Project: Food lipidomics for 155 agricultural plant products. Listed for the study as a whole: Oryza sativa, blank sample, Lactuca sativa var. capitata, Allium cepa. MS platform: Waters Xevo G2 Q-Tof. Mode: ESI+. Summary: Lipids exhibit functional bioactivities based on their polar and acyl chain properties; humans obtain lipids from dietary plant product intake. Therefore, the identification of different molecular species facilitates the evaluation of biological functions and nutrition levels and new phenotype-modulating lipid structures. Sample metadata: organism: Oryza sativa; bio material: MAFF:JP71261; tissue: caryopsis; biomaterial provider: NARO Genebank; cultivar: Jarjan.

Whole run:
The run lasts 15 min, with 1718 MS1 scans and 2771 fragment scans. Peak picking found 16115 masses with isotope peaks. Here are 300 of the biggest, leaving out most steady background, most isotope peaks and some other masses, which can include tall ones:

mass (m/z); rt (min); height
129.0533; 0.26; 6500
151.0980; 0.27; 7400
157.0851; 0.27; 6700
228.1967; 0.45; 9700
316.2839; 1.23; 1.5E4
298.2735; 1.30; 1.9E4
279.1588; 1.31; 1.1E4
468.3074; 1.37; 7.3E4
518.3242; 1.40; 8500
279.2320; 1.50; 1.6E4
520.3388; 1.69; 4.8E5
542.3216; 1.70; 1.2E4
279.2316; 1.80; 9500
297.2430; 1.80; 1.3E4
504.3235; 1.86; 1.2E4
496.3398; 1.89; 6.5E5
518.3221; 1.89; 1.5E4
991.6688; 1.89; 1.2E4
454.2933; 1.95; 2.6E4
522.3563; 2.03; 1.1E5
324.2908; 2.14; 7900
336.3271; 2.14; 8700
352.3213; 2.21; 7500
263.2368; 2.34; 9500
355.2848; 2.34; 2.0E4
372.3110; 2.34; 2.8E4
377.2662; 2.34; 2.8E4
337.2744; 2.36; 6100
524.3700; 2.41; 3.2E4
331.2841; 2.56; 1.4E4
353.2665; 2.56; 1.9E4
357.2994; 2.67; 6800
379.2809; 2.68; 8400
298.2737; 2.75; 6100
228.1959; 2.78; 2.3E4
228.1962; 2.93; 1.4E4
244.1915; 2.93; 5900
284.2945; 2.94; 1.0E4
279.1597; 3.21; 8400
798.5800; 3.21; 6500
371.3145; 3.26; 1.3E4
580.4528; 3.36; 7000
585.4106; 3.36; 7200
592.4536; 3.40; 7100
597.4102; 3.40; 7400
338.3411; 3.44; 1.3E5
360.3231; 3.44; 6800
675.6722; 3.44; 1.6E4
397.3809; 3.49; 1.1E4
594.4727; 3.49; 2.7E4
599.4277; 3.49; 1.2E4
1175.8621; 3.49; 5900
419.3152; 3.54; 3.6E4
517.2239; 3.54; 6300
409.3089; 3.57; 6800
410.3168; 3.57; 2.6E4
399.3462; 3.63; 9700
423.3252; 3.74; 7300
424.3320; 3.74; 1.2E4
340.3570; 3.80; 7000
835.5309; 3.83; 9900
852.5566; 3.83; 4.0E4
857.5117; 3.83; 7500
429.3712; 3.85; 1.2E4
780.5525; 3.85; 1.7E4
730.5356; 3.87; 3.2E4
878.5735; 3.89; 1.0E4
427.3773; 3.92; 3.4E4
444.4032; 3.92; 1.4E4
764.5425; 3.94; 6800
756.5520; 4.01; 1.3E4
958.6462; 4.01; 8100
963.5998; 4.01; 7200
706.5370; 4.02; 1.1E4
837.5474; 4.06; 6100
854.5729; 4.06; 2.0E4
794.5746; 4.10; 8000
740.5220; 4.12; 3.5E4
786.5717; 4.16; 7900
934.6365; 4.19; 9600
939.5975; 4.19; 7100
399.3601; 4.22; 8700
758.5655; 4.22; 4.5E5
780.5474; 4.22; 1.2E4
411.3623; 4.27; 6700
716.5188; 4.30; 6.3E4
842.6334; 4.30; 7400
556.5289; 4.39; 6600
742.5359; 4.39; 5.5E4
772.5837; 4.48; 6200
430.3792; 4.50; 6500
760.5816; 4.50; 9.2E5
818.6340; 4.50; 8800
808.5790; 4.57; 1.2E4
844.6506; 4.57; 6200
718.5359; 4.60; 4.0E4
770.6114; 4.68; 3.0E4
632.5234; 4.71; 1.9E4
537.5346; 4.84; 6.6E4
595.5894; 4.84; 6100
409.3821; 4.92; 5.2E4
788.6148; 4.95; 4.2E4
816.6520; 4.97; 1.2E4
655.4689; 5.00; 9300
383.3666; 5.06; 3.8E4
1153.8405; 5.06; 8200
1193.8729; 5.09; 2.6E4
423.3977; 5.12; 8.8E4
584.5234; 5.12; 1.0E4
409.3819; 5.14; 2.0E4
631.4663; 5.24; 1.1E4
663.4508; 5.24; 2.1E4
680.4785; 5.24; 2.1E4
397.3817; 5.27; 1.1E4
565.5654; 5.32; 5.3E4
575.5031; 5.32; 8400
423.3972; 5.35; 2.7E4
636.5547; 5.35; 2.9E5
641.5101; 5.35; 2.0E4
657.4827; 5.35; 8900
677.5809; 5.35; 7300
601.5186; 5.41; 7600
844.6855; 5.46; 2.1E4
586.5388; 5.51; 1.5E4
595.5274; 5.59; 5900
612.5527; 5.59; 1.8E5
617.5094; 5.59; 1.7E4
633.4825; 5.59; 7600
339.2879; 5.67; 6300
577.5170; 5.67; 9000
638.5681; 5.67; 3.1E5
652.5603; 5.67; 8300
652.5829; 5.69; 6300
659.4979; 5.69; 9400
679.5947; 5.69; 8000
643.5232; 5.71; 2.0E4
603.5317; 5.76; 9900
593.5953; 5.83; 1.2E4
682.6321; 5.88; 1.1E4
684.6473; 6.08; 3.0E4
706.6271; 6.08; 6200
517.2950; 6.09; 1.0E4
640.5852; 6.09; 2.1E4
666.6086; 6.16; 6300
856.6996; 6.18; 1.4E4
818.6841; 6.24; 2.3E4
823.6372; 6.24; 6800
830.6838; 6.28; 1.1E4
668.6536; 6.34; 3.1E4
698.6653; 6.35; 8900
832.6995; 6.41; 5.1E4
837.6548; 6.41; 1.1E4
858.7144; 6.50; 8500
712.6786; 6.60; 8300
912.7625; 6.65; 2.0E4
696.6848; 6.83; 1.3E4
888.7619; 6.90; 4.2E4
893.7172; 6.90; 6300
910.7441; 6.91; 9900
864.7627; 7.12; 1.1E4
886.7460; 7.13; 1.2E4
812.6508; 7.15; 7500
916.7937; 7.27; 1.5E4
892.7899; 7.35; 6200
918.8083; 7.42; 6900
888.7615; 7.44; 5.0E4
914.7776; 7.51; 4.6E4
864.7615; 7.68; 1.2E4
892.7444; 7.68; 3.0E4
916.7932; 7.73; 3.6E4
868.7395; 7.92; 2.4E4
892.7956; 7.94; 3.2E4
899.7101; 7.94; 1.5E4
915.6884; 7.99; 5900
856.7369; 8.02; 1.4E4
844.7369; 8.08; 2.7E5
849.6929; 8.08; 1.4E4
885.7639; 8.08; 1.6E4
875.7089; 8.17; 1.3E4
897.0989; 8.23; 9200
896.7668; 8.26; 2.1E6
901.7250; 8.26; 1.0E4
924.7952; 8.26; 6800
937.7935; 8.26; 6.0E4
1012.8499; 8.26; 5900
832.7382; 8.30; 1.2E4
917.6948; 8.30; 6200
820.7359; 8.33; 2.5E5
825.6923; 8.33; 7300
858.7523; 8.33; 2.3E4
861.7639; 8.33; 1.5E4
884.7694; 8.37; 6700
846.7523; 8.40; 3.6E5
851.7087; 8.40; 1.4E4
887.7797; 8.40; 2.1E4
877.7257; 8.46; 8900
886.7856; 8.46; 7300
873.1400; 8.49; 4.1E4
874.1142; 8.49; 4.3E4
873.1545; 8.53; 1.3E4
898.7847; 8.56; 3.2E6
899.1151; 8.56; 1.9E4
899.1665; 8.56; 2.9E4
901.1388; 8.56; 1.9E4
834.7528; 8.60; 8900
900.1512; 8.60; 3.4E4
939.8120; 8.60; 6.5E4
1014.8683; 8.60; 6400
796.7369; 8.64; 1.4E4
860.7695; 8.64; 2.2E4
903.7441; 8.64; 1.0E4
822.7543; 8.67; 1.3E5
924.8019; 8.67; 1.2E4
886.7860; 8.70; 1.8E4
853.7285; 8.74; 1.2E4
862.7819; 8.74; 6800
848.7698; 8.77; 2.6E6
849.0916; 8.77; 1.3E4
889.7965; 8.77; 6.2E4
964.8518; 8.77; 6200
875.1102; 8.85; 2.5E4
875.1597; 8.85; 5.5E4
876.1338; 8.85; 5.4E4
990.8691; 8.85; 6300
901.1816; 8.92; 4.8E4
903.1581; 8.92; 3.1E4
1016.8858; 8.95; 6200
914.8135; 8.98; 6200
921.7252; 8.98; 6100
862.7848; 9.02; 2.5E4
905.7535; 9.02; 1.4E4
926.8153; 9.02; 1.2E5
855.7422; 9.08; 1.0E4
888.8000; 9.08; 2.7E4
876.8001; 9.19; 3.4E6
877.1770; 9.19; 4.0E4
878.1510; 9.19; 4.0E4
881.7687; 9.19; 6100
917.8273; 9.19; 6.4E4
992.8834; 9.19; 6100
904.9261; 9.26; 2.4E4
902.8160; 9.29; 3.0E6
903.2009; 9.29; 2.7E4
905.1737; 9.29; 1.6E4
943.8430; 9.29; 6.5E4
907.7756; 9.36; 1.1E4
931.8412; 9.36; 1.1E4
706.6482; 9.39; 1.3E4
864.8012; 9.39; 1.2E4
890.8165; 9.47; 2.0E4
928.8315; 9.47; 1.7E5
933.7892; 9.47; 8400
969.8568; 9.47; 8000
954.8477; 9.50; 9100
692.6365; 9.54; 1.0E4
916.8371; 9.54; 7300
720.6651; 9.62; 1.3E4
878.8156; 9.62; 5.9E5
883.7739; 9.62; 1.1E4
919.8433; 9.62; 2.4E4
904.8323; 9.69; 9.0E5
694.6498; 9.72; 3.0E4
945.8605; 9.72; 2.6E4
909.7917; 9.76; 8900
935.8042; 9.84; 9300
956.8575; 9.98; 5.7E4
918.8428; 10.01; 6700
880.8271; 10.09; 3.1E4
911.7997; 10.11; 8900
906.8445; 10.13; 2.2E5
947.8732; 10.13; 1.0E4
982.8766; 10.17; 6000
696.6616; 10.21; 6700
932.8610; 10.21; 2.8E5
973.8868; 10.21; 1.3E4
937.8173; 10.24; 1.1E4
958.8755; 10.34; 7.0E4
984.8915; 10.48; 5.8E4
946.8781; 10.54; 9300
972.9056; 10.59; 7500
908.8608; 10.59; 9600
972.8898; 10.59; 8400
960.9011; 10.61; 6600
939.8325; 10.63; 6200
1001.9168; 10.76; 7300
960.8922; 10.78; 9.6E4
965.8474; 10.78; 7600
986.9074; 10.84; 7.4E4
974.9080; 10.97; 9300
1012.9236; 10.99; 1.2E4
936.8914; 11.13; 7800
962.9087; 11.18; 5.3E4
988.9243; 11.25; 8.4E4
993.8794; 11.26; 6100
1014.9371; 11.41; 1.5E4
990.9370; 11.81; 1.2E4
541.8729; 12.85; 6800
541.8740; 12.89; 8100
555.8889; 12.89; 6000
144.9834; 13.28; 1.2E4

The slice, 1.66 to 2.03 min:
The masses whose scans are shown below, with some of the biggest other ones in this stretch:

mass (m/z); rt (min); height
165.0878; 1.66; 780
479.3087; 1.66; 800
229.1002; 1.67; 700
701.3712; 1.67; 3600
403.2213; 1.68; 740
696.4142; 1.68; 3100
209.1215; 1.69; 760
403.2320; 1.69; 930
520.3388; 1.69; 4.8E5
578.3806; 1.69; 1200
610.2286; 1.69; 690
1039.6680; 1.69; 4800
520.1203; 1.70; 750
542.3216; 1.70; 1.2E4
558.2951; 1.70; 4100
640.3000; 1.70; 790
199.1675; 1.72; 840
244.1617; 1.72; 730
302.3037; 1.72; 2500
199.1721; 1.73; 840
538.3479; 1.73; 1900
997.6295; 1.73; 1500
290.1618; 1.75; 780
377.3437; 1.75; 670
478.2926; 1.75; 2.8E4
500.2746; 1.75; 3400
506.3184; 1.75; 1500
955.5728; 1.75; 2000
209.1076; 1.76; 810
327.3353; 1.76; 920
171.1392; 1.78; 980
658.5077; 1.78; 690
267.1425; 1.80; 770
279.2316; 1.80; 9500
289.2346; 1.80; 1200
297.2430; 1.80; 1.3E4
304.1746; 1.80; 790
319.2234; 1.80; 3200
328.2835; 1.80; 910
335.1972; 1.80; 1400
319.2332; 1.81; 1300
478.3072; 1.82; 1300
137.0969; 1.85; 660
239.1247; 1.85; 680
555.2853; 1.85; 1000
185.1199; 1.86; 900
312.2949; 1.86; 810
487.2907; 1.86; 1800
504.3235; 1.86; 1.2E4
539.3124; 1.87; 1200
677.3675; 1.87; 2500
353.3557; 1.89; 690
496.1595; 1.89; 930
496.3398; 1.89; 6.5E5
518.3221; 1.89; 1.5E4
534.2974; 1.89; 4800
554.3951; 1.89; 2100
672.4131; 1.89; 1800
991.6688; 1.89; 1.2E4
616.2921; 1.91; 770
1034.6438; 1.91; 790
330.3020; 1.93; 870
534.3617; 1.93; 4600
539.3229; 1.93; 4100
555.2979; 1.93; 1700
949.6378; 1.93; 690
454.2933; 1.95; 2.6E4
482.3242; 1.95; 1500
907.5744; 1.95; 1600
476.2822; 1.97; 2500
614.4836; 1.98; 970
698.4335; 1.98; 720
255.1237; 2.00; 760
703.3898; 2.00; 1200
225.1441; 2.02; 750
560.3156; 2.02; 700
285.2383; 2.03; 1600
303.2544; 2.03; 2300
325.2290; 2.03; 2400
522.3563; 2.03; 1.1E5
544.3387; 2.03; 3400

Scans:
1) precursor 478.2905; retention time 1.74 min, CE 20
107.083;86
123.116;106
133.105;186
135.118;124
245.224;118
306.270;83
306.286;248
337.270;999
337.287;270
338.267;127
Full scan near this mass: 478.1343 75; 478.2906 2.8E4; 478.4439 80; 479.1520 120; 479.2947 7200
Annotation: The ion is C23H45NO7P+.

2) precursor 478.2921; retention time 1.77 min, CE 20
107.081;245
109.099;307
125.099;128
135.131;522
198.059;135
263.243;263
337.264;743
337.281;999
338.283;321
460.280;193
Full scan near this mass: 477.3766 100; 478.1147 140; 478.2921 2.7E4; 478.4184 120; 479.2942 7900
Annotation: The ion is C23H45NO7P+.

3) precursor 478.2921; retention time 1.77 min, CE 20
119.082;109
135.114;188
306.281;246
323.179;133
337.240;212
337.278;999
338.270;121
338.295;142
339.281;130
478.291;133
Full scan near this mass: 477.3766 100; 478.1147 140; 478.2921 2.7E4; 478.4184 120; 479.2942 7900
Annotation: The ion is C23H45NO7P+. Much of the strong signal is not assigned to this ion.

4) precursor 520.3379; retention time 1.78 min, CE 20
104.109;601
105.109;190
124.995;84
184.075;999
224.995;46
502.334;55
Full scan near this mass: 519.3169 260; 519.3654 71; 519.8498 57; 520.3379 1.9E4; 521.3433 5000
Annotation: Likely formula C26H50NO7P ([M+H]+, ion C26H51NO7P+). Estimated probability 0.91. Likely class: Glycerophospholipids. This scan alone may not settle the call.
Peak assignments: 184.075 = C12H10NO+

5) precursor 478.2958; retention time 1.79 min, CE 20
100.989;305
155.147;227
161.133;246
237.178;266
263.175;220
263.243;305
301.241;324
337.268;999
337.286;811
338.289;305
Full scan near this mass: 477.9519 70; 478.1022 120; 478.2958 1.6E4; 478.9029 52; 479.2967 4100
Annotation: A weak lead: LPE 18:2, C23H44NO7P, [M+H]+. This scan alone may not settle the call. Estimated probability 0.68.
Peak assignments: 337.286 = C18H42O3P+ | 301.241 = C20H31NO+• | 263.175 = C13H28O3P+ | 161.133 = C12H17+

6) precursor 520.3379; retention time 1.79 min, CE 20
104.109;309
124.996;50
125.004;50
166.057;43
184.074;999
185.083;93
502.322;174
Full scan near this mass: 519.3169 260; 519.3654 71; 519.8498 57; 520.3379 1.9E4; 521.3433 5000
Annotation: Likely formula C26H50NO7P ([M+H]+, ion C26H51NO7P+). Estimated probability 0.91. Likely class: Glycerophospholipids. This scan alone may not settle the call.

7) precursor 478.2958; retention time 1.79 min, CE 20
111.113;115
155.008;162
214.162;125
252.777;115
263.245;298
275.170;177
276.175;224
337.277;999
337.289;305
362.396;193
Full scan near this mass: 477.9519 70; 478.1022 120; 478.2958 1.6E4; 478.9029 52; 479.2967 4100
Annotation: The ion is C23H45NO7P+. This scan alone may not settle the call. Much of the strong signal is not assigned to this ion.

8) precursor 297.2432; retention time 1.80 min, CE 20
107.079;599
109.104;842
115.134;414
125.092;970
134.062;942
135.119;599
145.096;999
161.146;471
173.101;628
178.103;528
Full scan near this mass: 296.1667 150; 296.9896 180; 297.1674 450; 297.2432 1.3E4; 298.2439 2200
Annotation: Ion formula probably C18H33O3+. This scan alone may not settle the call. Much of the strong signal is not assigned to this ion.

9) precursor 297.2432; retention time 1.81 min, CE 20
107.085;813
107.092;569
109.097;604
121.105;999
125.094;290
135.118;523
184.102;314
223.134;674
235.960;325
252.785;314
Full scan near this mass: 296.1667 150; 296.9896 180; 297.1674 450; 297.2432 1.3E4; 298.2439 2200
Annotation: Ion formula probably C18H33O3+. This scan alone may not settle the call. Much of the strong signal is not assigned to this ion.

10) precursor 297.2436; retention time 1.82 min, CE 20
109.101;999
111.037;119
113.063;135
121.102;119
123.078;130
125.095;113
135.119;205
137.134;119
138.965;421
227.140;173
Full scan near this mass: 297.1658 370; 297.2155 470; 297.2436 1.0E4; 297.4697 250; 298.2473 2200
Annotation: Ion formula probably C18H33O3+. This scan alone may not settle the call. Much of the strong signal is not assigned to this ion.

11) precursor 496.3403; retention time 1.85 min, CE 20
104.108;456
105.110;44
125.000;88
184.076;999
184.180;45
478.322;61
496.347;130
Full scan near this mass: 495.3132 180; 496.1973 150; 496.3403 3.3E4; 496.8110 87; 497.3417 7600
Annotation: [M+H]+ of LPC 16:0, C24H50NO7P; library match, given at the level the spectrum supports. Compound class: lysophosphatidylcholine.
Peak assignments: 184.076 = C12H10NO+ | 125.000 = C2H6O4P+ | 104.108 = C5H14NO+

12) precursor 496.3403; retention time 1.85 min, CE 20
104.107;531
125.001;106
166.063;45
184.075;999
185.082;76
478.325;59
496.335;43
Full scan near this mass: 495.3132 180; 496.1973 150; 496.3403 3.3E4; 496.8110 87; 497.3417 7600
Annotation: Level 3: LPC 16:0 | C24H50NO7P | [M+H]+. Branching and the place of the chain on the backbone are not determined.
Peak assignments: 496.335 = precursor | 185.082 = C9H13O4+ | 166.063 = C5H13NO3P+ | 104.107 = C5H14NO+

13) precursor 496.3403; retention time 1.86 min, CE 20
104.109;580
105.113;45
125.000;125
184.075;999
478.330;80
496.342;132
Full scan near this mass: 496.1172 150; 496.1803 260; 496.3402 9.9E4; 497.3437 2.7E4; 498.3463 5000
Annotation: Lipid LPC 16:0 (C24H50NO7P, [M+H]+), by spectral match. Branching and the place of the chain on the backbone are not determined. Class: lysophosphatidylcholine.
Peak assignments: 496.342 = precursor | 478.330 = C24H49NO6P+ (H2O lost) | 184.075 = C12H10NO+ | 125.000 = C2H6O4P+

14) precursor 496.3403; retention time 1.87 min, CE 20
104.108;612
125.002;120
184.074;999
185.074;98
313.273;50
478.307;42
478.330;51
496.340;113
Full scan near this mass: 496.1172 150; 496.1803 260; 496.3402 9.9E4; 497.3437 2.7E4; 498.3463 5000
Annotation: [M+H]+ of LPC 16:0, C24H50NO7P (rule-based lipid annotation). The spectrum gives chain length, not branching or attachment site.
Peak assignments: 496.340 = precursor | 478.330 = C24H49NO6P+ (H2O lost) | 313.273 = C19H37O3+ | 104.108 = C5H14NO+

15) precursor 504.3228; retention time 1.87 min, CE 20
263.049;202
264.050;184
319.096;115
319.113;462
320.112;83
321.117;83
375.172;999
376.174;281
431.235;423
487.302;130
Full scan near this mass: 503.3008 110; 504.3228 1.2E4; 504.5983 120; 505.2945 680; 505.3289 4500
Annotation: Tentatively CC(C)(C)c1cc2c(c(C(C)(C)C)c1)OP(=O)(O)Oc1c(cc(C(C)(C)C)cc1C(C)(C)C)C2 (C29H43O4P, [M+NH4]+). This scan alone may not settle the call. Estimated probability 0.57.
Ranked candidates for C29H43O4P [M+NH4]+: CC(C)(C)c1cc2c(c(C(C)(C)C)c1)OP(=O)(O)Oc1c(cc(C(C)(C)C)cc1C(C)(C)C)C2 (0.57) | something else (0.43)
Peak assignments: 431.235 = C25H36O4P+ (C4H11N lost) | 375.172 = C21H28O4P+

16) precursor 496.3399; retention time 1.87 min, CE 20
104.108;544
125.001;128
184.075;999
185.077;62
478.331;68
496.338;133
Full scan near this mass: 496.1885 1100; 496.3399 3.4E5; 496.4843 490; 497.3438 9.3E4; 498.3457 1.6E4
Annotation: lysophosphatidylcholine; LPC 16:0; C24H50NO7P; [M+H]+.
Peak assignments: 496.338 = precursor | 478.331 = C24H49NO6P+ (H2O lost) | 125.001 = C2H6O4P+ | 104.108 = C5H14NO+

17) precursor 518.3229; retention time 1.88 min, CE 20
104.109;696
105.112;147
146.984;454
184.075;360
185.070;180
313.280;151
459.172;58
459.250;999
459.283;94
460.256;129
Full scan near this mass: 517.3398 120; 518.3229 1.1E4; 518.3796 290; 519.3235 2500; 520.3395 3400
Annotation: Comes out with scan 11, and the two masses fit one molecule, C24H50NO7P, as [M+H]+ there and [M+Na]+ here. Likely the lipid LPC 16:0 (C24H50NO7P, [M+Na]+). Estimated probability 0.82.
Peak assignments: 459.283 = C22H45NaO6P+ (C2H5NO lost) | 459.250 = C21H41NaO7P+ (C3H9N lost) | 146.984 = C4H4O4P+

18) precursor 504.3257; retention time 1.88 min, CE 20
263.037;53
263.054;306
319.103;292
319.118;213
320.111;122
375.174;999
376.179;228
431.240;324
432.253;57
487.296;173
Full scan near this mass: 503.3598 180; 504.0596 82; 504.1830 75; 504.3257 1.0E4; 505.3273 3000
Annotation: Ion formula probably C29H47NO4P+. This scan alone may not settle the call.

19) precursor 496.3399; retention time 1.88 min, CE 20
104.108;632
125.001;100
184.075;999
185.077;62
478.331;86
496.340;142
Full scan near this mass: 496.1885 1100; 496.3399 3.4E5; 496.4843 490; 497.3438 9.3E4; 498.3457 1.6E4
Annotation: Lipid: LPC 16:0 (C24H50NO7P, [M+H]+). The spectrum gives chain length, not branching or attachment site.
Peak assignments: 496.340 = precursor | 478.331 = C24H49NO6P+ (H2O lost) | 104.108 = C5H14NO+

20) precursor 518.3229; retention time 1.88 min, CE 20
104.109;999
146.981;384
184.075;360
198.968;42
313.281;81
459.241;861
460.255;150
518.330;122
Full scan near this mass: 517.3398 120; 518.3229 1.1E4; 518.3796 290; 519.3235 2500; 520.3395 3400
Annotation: Appears at about the same time as scan 11, and together they fit one molecule, C24H50NO7P, as [M+H]+ there and [M+Na]+ here. Going by this scan only: The ion is C26H49NO7P+. This scan alone may not settle the call.

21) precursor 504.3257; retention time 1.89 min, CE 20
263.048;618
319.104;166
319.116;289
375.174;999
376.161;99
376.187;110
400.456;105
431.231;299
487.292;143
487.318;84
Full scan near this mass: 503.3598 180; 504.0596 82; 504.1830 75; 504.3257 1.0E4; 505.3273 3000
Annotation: Ion formula probably C29H47NO4P+. This scan alone may not settle the call.

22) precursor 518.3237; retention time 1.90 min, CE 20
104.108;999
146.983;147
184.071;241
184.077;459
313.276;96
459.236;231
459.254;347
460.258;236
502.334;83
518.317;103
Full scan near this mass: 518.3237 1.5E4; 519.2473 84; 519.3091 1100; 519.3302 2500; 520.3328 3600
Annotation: Appears at about the same time as scan 11, and the two masses fit one molecule, C24H50NO7P, as [M+H]+ there and [M+Na]+ here. Likely the lipid LPC 16:0 (C24H50NO7P, [M+Na]+). Estimated probability 0.85.
Peak assignments: 518.317 = precursor | 146.983 = C4H4O4P+ | 104.108 = C5H14NO+

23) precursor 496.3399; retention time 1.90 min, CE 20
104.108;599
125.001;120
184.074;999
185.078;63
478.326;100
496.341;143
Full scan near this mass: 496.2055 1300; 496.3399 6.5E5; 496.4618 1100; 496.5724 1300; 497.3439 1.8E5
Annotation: Level 3: LPC 16:0 | C24H50NO7P | [M+H]+.
Peak assignments: 496.341 = precursor | 478.326 = C24H49NO6P+ (H2O lost) | 125.001 = C2H6O4P+

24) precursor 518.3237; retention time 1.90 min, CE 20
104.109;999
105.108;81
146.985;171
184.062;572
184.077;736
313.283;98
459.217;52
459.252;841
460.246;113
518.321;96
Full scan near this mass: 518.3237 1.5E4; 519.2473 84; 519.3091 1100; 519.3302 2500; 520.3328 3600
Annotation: Comes out with scan 11, and together they fit one molecule, C24H50NO7P, as [M+H]+ there and [M+Na]+ here. That would make the ion C24H50NNaO7P+.
Peak assignments: 518.321 = precursor | 460.246 = C20H40NNaO7P+ (C4H10 lost) | 459.252 = C21H41NaO7P+ (C3H9N lost) | 184.077 = C12H10NO+ | 146.985 = C4H4O4P+

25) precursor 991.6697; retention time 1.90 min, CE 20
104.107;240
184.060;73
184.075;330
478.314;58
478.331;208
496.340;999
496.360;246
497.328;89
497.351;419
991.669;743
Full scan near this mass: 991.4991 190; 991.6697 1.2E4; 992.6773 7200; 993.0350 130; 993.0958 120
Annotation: Appears at about the same time as scan 11, and together they fit one molecule, C24H50NO7P, as [M+H]+ there and [2M+H]+ here. So this ion is probably C48H101N2O14P2+.
Peak assignments: 991.669 = precursor | 184.075 = C12H10NO+ | 184.060 = C8H10NO4+ | 104.107 = C5H14NO+

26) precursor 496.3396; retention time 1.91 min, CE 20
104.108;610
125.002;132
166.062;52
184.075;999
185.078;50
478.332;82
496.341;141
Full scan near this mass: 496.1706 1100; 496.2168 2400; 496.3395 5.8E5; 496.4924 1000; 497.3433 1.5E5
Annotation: Fragments are those of a lysophosphatidylcholine. Mass fits LPC 16:0, C24H50NO7P, as [M+H]+. Branching and the place of the chain on the backbone are not determined.
Peak assignments: 496.341 = precursor | 478.332 = C24H49NO6P+ (H2O lost) | 184.075 = C12H10NO+ | 166.062 = C5H13NO3P+

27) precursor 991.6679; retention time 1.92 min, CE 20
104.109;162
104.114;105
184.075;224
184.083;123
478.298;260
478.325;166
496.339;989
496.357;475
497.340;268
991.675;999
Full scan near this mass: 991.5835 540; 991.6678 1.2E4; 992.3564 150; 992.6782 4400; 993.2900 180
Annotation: Appears at about the same time as scan 11, and together they fit one molecule, C24H50NO7P, as [M+H]+ there and [2M+H]+ here. That would make the ion C48H101N2O14P2+.
Peak assignments: 991.675 = precursor | 184.083 = C8H12N2O3+•

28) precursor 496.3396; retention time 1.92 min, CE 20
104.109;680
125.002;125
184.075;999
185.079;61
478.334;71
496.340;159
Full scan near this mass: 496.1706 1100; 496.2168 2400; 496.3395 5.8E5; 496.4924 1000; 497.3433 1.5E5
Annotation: LPC 16:0, C24H50NO7P, [M+H]+ (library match). (lysophosphatidylcholine)

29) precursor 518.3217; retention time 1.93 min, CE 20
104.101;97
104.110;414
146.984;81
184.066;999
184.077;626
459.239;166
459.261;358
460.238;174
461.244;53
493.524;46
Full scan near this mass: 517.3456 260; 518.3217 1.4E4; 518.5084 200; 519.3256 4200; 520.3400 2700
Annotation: Appears at about the same time as scan 11, and the two masses fit one molecule, C24H50NO7P, as [M+H]+ there and [M+Na]+ here. Likely the lipid LPC 16:0 (C24H50NO7P, [M+Na]+). Another ion of the same compound would help confirm this. Estimated probability 0.77.
Peak assignments: 184.077 = C12H10NO+ | 146.984 = C4H4O4P+

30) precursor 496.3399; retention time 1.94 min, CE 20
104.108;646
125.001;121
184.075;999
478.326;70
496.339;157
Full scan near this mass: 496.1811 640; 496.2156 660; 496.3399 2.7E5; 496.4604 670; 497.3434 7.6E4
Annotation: Fragments are those of a lysophosphatidylcholine. Mass fits LPC 16:0, C24H50NO7P, as [M+H]+.
Peak assignments: 496.339 = precursor | 104.108 = C5H14NO+

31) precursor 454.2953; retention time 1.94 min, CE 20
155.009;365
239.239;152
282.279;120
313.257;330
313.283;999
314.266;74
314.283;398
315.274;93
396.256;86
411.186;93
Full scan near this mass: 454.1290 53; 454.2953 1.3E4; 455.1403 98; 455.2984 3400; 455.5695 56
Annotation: The ion is C21H45NO7P+. This scan alone may not settle the call.

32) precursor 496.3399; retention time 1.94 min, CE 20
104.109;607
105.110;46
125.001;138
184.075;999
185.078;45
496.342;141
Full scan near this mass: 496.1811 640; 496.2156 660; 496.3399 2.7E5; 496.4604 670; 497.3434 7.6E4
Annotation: LPC 16:0, C24H51NO7P, [M]+ (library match). (lysophosphatidylcholine).
Peak assignments: 496.342 = precursor | 184.075 = C12H10NO+

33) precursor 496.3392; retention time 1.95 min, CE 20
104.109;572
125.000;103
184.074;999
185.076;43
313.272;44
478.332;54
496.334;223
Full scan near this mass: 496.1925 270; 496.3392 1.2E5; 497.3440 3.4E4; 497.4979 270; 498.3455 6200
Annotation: C24H50NO7P, seen as [M+H]+: LPC 16:0. Class: lysophosphatidylcholine.
Peak assignments: 496.334 = precursor | 478.332 = C24H49NO6P+ (H2O lost) | 313.272 = C19H37O3+ | 184.074 = C5H15NO4P+ | 125.000 = C2H6O4P+

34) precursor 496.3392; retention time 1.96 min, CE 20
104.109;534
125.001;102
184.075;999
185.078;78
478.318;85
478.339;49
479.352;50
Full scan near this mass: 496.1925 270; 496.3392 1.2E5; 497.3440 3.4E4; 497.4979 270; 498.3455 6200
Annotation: Lipid LPC 16:0 (C24H50NO7P, [M+H]+), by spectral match.
Peak assignments: 184.075 = C12H10NO+ | 125.001 = C2H6O4P+

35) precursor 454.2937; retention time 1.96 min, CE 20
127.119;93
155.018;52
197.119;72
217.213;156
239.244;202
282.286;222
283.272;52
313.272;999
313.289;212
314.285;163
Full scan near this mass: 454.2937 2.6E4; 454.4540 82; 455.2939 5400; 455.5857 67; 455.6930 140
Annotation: Level 3: LPE 16:0 | C21H44NO7P | [M+H]+.
Peak assignments: 313.272 = C19H37O3+

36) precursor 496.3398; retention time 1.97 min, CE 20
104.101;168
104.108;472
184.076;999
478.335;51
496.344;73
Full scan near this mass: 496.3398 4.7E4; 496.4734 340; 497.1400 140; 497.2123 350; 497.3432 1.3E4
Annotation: LPC 16:0, C24H51NO7P, [M]+ (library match). Class: lysophosphatidylcholine.
Peak assignments: 496.344 = precursor | 184.076 = C12H10NO+ | 104.108 = C5H14NO+

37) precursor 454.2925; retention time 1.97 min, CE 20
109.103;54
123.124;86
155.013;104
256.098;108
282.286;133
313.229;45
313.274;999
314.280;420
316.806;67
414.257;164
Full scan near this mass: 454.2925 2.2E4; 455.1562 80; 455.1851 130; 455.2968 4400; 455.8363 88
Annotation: lysophosphatidylethanolamine; LPE 16:0; C21H44NO7P; [M+H]+.
Peak assignments: 313.274 = C19H37O3+

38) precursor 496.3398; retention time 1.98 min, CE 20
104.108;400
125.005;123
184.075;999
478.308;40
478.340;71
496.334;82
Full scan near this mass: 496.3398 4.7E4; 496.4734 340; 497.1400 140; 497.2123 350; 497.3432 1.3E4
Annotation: [M+H]+ of LPC 16:0, C24H50NO7P (rule-based lipid annotation).
Peak assignments: 496.334 = precursor | 104.108 = C5H14NO+

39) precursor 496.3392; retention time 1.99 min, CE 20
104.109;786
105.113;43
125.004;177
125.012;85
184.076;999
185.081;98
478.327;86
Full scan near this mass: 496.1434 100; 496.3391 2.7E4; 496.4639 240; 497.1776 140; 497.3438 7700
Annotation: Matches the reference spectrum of LPC 16:0: C24H51NO7P, ion [M]+. (lysophosphatidylcholine).
Peak assignments: 478.327 = C24H49NO6P+ (H2O lost) | 184.076 = C12H10NO+

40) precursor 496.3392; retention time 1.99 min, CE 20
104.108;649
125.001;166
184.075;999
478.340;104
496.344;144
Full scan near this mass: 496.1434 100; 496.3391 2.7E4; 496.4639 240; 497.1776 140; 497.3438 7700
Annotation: lysophosphatidylcholine; LPC 16:0; C24H50NO7P; [M+H]+.
Peak assignments: 496.344 = precursor | 184.075 = C12H10NO+ | 104.108 = C5H14NO+

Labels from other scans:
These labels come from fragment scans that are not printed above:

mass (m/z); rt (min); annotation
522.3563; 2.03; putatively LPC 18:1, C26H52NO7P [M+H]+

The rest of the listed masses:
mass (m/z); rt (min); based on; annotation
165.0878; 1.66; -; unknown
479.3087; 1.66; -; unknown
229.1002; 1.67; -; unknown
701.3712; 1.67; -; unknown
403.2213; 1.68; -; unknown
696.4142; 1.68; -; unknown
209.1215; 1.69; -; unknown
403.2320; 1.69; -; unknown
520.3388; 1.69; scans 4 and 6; probably C26H50NO7P [M+H]+
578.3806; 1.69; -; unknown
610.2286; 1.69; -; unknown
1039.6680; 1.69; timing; probably [2M+H]+ of the molecule that gives 520.3388 (C26H50NO7P)
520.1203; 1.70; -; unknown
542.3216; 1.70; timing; probably [M+Na]+ of the molecule that gives 520.3388 (C26H50NO7P)
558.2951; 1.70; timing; probably [M+K]+ of the molecule that gives 520.3388 (C26H50NO7P)
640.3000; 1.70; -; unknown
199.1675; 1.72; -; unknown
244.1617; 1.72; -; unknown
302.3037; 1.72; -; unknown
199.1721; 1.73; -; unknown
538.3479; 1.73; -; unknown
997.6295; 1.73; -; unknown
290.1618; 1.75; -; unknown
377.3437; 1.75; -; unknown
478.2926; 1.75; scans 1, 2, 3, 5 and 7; tentatively LPE 18:2, C23H44NO7P [M+H]+
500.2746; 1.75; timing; probably [M+Na]+ of the molecule that gives 478.2926 (tentatively LPE 18:2)
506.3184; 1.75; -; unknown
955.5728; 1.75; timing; probably [2M+H]+ of the molecule that gives 478.2926 (tentatively LPE 18:2)
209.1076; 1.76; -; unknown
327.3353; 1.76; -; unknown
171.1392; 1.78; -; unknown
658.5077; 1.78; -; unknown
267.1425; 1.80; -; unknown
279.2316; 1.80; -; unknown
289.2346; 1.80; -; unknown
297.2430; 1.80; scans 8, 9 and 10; tentatively C18H33O3+ (the spectrum may be mixed), which with 319.2234 and 335.1972 fits [M+H]+ of C18H32O3
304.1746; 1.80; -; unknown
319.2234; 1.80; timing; probably [M+Na]+ of the molecule that gives 297.2430 (tentatively C18H32O3)
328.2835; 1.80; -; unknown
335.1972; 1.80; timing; probably [M+K]+ of the molecule that gives 297.2430 (tentatively C18H32O3)
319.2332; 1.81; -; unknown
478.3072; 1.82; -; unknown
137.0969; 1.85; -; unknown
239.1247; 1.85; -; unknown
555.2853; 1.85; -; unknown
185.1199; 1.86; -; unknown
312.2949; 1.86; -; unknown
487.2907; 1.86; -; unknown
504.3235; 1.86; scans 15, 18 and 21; tentatively CC(C)(C)c1cc2c(c(C(C)(C)C)c1)OP(=O)(O)Oc1c(cc(C(C)(C)C)cc1C(C)(C)C)C2, C29H43O4P [M+NH4]+, usually a lab contaminant
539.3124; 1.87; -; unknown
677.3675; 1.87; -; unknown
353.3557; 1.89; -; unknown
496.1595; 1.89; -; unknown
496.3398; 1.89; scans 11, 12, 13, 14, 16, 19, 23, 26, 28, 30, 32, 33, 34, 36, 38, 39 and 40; putatively LPC 16:0, C24H50NO7P [M+H]+
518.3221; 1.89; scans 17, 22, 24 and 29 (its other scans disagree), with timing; probably [M+Na]+ of the molecule that gives 496.3398 (putatively LPC 16:0)
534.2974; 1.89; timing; probably [M+K]+ of the molecule that gives 496.3398 (putatively LPC 16:0)
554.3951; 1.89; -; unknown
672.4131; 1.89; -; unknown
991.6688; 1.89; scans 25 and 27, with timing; probably [2M+H]+ of the molecule that gives 496.3398 (putatively LPC 16:0)
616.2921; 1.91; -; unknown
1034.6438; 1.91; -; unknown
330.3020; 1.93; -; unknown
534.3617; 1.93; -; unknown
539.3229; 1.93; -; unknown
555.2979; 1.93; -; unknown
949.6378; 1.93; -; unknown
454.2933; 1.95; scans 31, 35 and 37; LPE 16:0, C21H44NO7P [M+H]+
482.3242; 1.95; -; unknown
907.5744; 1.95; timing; probably [2M+H]+ of the molecule that gives 454.2933 (LPE 16:0)
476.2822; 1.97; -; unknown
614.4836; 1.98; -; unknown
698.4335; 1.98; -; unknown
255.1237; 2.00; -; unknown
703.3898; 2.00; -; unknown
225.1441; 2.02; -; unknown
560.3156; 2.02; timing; probably [M+K]+ of the molecule that gives 522.3563 (putatively LPC 18:1)
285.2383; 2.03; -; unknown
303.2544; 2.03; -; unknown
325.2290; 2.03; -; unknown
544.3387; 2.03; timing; probably [M+Na]+ of the molecule that gives 522.3563 (putatively LPC 18:1)

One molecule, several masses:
- At 1.69 min, 4 masses probably come from one molecule, C26H50NO7P: 520.3388 [M+H]+, 542.3216 [M+Na]+, 558.2951 [M+K]+ and 1039.6680 [2M+H]+.
- At 1.75 min, 3 masses probably come from one molecule, tentatively LPE 18:2 (C23H44NO7P): 478.2926 [M+H]+, 500.2746 [M+Na]+ and 955.5728 [2M+H]+.
- At 1.80 min, 3 masses probably come from one molecule, C18H32O3: 297.2430 [M+H]+, 319.2234 [M+Na]+ and 335.1972 [M+K]+.
- At 1.89 min, 4 masses probably come from one molecule, putatively LPC 16:0 (C24H50NO7P): 496.3398 [M+H]+, 518.3221 [M+Na]+, 534.2974 [M+K]+ and 991.6688 [2M+H]+.
- At 1.95 min, 2 masses probably come from one molecule, LPE 16:0 (C21H44NO7P): 454.2933 [M+H]+ and 907.5744 [2M+H]+.
- At 2.03 min, 3 masses probably come from one molecule, putatively LPC 18:1 (C26H52NO7P): 522.3563 [M+H]+, 544.3387 [M+Na]+ and 560.3156 [M+K]+.